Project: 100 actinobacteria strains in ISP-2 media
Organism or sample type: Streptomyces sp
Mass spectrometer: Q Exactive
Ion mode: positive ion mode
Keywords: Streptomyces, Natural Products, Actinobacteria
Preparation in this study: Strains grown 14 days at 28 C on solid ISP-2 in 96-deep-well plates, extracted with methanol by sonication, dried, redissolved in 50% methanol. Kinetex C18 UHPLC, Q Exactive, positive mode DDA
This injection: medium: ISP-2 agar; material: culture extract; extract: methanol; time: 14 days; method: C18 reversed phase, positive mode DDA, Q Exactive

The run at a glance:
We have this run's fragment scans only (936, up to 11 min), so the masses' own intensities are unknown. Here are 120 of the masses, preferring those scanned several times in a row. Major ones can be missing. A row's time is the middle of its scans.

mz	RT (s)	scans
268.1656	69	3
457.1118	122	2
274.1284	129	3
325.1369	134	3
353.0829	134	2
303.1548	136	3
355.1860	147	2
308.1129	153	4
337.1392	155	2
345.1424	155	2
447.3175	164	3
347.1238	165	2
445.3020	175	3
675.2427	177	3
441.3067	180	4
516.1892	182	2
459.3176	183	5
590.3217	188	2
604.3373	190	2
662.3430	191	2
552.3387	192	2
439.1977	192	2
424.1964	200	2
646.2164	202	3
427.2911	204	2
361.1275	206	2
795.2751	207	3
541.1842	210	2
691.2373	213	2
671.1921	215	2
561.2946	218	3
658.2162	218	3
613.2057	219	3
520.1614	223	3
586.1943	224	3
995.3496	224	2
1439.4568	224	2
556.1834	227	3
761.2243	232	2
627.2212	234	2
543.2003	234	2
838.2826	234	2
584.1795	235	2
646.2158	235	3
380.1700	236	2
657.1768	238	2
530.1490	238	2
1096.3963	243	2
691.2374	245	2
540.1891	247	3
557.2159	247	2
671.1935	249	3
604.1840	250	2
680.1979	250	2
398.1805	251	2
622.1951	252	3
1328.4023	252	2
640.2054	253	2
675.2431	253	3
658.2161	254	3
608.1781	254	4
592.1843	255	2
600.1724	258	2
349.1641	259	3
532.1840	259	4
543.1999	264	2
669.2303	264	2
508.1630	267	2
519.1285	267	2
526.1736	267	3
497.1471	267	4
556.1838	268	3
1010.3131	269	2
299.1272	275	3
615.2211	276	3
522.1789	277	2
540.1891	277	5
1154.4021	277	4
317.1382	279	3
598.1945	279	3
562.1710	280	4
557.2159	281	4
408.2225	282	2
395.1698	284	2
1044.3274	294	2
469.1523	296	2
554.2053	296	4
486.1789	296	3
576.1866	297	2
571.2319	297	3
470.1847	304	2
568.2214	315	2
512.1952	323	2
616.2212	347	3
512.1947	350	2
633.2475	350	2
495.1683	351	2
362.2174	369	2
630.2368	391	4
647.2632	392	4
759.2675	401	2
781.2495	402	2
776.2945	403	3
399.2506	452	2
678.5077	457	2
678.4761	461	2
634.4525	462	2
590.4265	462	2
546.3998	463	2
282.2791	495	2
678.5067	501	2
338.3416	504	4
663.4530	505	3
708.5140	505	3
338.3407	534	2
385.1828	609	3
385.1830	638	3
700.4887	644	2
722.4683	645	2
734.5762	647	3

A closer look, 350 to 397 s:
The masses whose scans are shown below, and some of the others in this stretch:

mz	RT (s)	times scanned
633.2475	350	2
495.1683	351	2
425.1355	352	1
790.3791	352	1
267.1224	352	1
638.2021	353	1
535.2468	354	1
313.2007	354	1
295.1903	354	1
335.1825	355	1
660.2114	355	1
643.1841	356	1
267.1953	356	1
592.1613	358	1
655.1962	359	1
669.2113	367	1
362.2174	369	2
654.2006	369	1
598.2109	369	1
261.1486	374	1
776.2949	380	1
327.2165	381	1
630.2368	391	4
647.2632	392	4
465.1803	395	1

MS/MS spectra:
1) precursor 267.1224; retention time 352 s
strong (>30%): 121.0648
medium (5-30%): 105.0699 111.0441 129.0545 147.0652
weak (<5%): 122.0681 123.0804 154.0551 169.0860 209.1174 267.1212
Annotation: Ion formula C14H19O5+; adduct and structure open.
Fragment ions: 267.1212 C14H19O5+ (precursor); 169.0860 C9H13O3+ (C5H6O2 lost); 147.0652 C6H11O4+ (C8H8O lost); 129.0545 C6H9O3+ (C8H10O2 lost); 123.0804 C8H11O+ (C6H8O4 lost); 121.0648 C8H9O+ (C6H10O4 lost); 111.0441 C6H7O2+ (C8H12O3 lost); 105.0699 C8H9+ (C6H10O5 lost)

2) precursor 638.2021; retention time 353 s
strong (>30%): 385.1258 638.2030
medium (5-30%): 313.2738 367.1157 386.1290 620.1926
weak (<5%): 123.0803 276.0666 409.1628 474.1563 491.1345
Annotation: Mass differences fit H2O to 620.1926. Formula candidates: C29H37NO13P+, score 0.86. If right, neutral C29H36NO13P, [M+H]+. Under C29H37NO13P+: fragments: 620.1926 C29H35NO12P+, 385.1258 C14H26O10P+, 276.0666 C17H10NO3+.

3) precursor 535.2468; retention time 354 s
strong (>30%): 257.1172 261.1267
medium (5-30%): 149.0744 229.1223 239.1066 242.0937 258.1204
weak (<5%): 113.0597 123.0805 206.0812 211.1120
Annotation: Formula candidates: C27H39N2O7S+, score 0.17.

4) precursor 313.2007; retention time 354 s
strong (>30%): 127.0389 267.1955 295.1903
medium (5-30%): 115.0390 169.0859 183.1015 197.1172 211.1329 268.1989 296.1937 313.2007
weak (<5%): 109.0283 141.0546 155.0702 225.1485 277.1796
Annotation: C17H29O5+; most likely C17H28O5 as [M+H]+. No structure assigned.
Fragment ions: 313.2007 C17H29O5+ (precursor); 295.1903 C17H27O4+ (H2O lost); 267.1955 C16H27O3+ (CH2O2 lost); 211.1329 C12H19O3+ (C5H10O2 lost); 197.1172 C11H17O3+ (C6H12O2 lost); 183.1015 C10H15O3+ (C7H14O2 lost); 169.0859 C9H13O3+ (C8H16O2 lost); 141.0546 C7H9O3+ (C10H20O2 lost); 127.0389 C6H7O3+ (C11H22O2 lost); 115.0390 C5H7O3+ (C12H22O2 lost)

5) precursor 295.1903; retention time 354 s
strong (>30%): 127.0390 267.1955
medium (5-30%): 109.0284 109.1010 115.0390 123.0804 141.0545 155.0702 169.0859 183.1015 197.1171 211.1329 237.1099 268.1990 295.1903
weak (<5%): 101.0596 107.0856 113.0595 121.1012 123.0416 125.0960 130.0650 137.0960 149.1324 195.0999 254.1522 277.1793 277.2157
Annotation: Comes out with scan 4, and the two masses fit one molecule, C17H28O5, as [M+H]+ there and [M+H-H2O]+ here. That would make the ion C17H27O4+.
Fragment ions: 295.1903 C17H27O4+ (precursor); 267.1955 C16H27O3+ (CO lost); 211.1329 C12H19O3+ (C5H8O lost); 197.1171 C11H17O3+ (C6H10O lost); 183.1015 C10H15O3+ (C7H12O lost); 169.0859 C9H13O3+ (C8H14O lost); 155.0702 C8H11O3+ (C9H16O lost); 141.0545 C7H9O3+ (C10H18O lost); 127.0390 C6H7O3+ (C11H20O lost); 123.0804 C8H11O+ (C9H16O3 lost); 121.1012 C9H13+ (C8H14O4 lost); 115.0390 C5H7O3+ (C12H20O lost); 109.1010 C8H13+ (C9H14O4 lost); 109.0284 C6H5O2+ (C11H22O2 lost)

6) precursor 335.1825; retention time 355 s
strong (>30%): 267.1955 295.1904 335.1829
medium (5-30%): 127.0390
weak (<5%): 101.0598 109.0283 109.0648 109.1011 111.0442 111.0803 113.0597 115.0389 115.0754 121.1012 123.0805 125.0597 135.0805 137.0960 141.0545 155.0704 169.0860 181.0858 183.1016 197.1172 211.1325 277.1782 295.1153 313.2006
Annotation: Elutes with scan 4, and together they fit one molecule, C17H28O5, as [M+H]+ there and [M+Na]+ here. The ion is then C17H28NaO5+.
Fragment ions: 335.1829 C17H28NaO5+ (precursor); 295.1904 C17H27O4+ (HNaO lost); 277.1782 C15H26NaO3+ (C2H2O2 lost); 267.1955 C16H27O3+ (CHNaO2 lost); 211.1325 C12H19O3+ (C5H9NaO2 lost); 197.1172 C11H17O3+ (C6H11NaO2 lost); 183.1016 C10H15O3+ (C7H13NaO2 lost); 169.0860 C9H13O3+ (C8H15NaO2 lost); 141.0545 C7H9O3+ (C10H19NaO2 lost); 127.0390 C6H7O3+; 125.0597 C7H9O2+; 123.0805 C8H11O+; 115.0754 C6H11O2+; 115.0389 C5H7O3+; 113.0597 C6H9O2+; 111.0803 C7H11O+; 111.0442 C6H7O2+; 109.1011 C8H13+; 109.0648 C7H9O+; 101.0598 C5H9O2+

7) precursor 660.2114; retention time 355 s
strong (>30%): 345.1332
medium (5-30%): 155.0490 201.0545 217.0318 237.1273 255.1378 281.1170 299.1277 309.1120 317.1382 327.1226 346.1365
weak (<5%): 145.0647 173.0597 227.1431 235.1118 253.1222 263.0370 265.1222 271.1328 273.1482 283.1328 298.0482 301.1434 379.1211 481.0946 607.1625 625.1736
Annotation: Formula candidates: C32H38NO12S+, score 0.52; C28H38NO17+, score 0.17. Under C32H38NO12S+: fragments: 327.1226 C19H19O5+, 309.1120 C19H17O4+, 299.1277 C18H19O4+, 283.1328 C18H19O3+, 281.1170 C18H17O3+, 263.0370 C13H11O4S+, 255.1378 C17H19O2+, 237.1273 C17H17O+, 217.0318 C12H9O2S+, 201.0545 C12H9O3+, 155.0490 C11H7O+.

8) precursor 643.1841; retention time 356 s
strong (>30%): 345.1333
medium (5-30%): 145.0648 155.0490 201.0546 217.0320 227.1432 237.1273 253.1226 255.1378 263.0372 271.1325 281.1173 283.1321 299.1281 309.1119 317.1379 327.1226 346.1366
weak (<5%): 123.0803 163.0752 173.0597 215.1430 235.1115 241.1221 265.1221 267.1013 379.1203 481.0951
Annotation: Formula candidates: C32H35O12S+, score 0.45; C26H36NaO17+, score 0.33.

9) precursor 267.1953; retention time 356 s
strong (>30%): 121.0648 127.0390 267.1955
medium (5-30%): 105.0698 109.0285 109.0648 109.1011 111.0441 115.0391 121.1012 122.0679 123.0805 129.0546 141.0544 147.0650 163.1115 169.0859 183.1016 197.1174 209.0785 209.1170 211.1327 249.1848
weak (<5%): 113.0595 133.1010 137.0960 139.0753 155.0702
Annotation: Ion formula C16H27O3+; adduct and structure open.
Fragment ions: 267.1955 C16H27O3+ (precursor); 249.1848 C16H25O2+ (H2O lost); 211.1327 C12H19O3+ (C4H8 lost); 209.1170 C12H17O3+ (C4H10 lost); 197.1174 C11H17O3+ (C5H10 lost); 183.1016 C10H15O3+ (C6H12 lost); 169.0859 C9H13O3+ (C7H14 lost); 163.1115 C11H15O+ (C5H12O2 lost); 155.0702 C8H11O3+ (C8H16 lost); 141.0544 C7H9O3+ (C9H18 lost); 129.0546 C6H9O3+ (C10H18 lost); 127.0390 C6H7O3+ (C10H20 lost); 123.0805 C8H11O+ (C8H16O2 lost); 121.1012 C9H13+ (C7H14O3 lost); 121.0648 C8H9O+ (C8H18O2 lost); 115.0391 C5H7O3+ (C11H20 lost); 113.0595 C6H9O2+ (C10H18O lost); 111.0441 C6H7O2+ (C10H20O lost); 109.1011 C8H13+ (C8H14O3 lost); 109.0648 C7H9O+ (C9H18O2 lost); 109.0285 C6H5O2+ (C10H22O lost); 105.0698 C8H9+ (C8H18O3 lost)

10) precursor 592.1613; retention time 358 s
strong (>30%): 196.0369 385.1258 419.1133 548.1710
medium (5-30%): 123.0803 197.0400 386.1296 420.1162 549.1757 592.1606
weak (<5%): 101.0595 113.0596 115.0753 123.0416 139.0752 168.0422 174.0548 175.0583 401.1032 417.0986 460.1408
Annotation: Mass differences fit CO2 to 548.1710. Formula candidates: C22H30N3O16+, score 0.33.

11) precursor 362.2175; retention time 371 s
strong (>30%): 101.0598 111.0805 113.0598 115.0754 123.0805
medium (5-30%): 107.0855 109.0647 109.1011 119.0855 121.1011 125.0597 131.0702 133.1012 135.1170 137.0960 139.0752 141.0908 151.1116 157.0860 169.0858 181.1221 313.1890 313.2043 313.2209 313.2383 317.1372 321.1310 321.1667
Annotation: C17H32NO7+; most likely C17H28O7 as [M+NH4]+. No structure assigned.
Fragment ions: 313.1890 C16H27NO5+•; 181.1221 C11H17O2+ (C6H15NO5 lost); 169.0858 C9H13O3+ (C8H19NO4 lost); 157.0860 C8H13O3+; 151.1116 C10H15O+; 141.0908 C8H13O2+; 139.0752 C8H11O2+; 137.0960 C9H13O+; 135.1170 C10H15+; 133.1012 C10H13+; 131.0702 C6H11O3+; 125.0597 C7H9O2+; 123.0805 C8H11O+; 121.1011 C9H13+; 119.0855 C9H11+; 115.0754 C6H11O2+; 113.0598 C6H9O2+; 111.0805 C7H11O+; 109.1011 C8H13+; 109.0647 C7H9O+; 107.0855 C8H11+; 101.0598 C5H9O2+

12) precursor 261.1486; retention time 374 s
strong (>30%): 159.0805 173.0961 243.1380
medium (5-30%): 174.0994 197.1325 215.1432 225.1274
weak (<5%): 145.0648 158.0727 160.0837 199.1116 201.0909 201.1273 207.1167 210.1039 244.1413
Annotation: Ion formula C16H21O3+; adduct and structure open.
Fragment ions: 243.1380 C16H19O2+ (H2O lost); 225.1274 C16H17O+ (2 H2O lost); 215.1432 C15H19O+ (CH2O2 lost); 197.1325 C15H17+ (CH2O2 + H2O lost); 173.0961 C12H13O+ (C4H8O2 lost); 159.0805 C11H11O+ (C5H10O2 lost)

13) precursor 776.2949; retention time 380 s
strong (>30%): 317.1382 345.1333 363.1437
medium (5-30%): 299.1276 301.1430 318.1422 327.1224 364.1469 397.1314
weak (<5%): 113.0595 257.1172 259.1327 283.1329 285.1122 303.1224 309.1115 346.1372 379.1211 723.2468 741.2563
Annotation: C38H50NO14S+; most likely C38H46O14S as [M+NH4]+. No structure assigned.
Fragment ions: 723.2468 C38H43O12S+ (2 H2O + NH3 lost); 397.1314 C19H25O7S+; 379.1211 C19H23O6S+; 327.1224 C19H19O5+; 301.1430 C18H21O4+; 299.1276 C18H19O4+; 285.1122 C17H17O4+

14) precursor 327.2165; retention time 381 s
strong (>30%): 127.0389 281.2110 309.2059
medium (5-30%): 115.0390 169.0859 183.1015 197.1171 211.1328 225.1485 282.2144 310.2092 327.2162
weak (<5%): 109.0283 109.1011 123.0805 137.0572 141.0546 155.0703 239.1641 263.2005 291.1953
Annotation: C18H31O5+; most likely C18H30O5 as [M+H]+. No structure assigned.
Fragment ions: 327.2162 C18H31O5+ (precursor); 309.2059 C18H29O4+ (H2O lost); 281.2110 C17H29O3+ (CH2O2 lost); 225.1485 C13H21O3+ (C5H10O2 lost); 211.1328 C12H19O3+ (C6H12O2 lost); 197.1171 C11H17O3+ (C7H14O2 lost); 183.1015 C10H15O3+ (C8H16O2 lost); 169.0859 C9H13O3+ (C9H18O2 lost); 127.0389 C6H7O3+; 115.0390 C5H7O3+; 109.1011 C8H13+

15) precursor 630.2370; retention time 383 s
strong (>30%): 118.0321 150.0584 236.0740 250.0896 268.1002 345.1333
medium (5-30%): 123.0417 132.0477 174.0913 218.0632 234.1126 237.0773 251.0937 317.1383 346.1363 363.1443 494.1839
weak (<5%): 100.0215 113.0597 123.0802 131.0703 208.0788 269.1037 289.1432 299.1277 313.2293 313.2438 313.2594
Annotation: Formula candidates: C32H40NO10S+, score 0.56. Under C32H40NO10S+: fragments: 494.1839 C24H32NO8S+, 289.1432 C17H21O4+, 268.1002 C13H18NO3S+, 250.0896 C13H16NO2S+, 236.0740 C12H14NO2S+, 234.1126 C13H16NO3+, 218.0632 C12H12NOS+, 174.0913 C11H12NO+, 150.0584 C5H12NO2S+, 132.0477 C5H10NOS+, 123.0802 C8H11O+, 118.0321 C4H8NOS+.

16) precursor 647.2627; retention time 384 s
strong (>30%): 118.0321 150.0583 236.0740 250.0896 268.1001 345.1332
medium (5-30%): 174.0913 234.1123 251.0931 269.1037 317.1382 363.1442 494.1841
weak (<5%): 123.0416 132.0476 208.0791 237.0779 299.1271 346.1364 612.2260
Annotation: Formula candidates: C32H43N2O10S+, score 0.12.

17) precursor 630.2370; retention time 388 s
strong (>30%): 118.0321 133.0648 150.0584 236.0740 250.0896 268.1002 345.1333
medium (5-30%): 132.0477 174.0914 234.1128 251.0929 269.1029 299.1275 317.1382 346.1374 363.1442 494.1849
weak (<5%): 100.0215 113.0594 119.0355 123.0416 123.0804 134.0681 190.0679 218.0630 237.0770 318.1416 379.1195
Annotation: Formula candidates: C32H40NO10S+, score 0.56. Under C32H40NO10S+: fragments: 494.1849 C24H32NO8S+, 299.1275 C18H19O4+, 268.1002 C13H18NO3S+, 250.0896 C13H16NO2S+, 236.0740 C12H14NO2S+, 234.1128 C13H16NO3+, 174.0914 C11H12NO+, 150.0584 C5H12NO2S+, 133.0648 C9H9O+, 132.0477 C5H10NOS+, 123.0804 C8H11O+, 118.0321 C4H8NOS+.

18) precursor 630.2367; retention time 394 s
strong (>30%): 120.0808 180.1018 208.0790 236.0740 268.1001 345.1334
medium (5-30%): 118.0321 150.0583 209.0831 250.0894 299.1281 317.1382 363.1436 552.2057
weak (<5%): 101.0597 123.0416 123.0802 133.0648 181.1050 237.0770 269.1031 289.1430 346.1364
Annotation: Formula candidates: C32H40NO10S+, score 0.56. Under C32H40NO10S+: fragment formulas: 552.2057 C30H34NO7S+, 299.1281 C18H19O4+, 268.1001 C13H18NO3S+, 250.0894 C13H16NO2S+, 236.0740 C12H14NO2S+, 208.0790 C11H14NOS+, 180.1018 C10H14NO2+, 150.0583 C5H12NO2S+, 120.0808 C8H10N+, 118.0321 C4H8NOS+.

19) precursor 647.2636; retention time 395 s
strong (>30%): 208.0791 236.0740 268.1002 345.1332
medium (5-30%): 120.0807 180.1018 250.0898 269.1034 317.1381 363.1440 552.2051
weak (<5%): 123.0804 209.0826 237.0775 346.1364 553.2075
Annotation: By mass alone: 120.0807 C8H10N+. Commonly read as 120.0807 (phenylalanine immonium), though other structures fit. Formula candidates: C32H43N2O10S+, score 0.12.

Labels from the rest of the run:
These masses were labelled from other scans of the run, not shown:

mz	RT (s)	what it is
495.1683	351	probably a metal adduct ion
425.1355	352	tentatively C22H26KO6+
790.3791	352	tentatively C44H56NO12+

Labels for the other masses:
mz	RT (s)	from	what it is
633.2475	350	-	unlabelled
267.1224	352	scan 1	C14H19O5+
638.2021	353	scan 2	unlabelled
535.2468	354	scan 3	unlabelled
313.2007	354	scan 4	probably C17H28O5 [M+H]+
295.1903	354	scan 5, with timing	probably [M+H-H2O]+ of the molecule that gives 313.2007 (C17H28O5)
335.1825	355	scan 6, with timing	probably [M+Na]+ of the molecule that gives 313.2007 (C17H28O5)
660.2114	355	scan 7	unlabelled
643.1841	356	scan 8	unlabelled
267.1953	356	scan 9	C16H27O3+
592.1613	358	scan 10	unlabelled
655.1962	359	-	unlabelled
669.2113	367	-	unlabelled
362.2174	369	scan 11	probably C17H28O7 [M+NH4]+
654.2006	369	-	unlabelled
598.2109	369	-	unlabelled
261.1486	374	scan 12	C16H21O3+
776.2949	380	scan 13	probably C38H46O14S [M+NH4]+
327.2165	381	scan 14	probably C18H30O5 [M+H]+
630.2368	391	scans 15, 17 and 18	unlabelled
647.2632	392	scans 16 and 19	unlabelled
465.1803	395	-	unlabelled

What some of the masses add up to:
- At 354 s, 3 masses probably come from one molecule, C17H28O5: 313.2007 [M+H]+, 335.1825 [M+Na]+ and 295.1903 [M+H-H2O]+.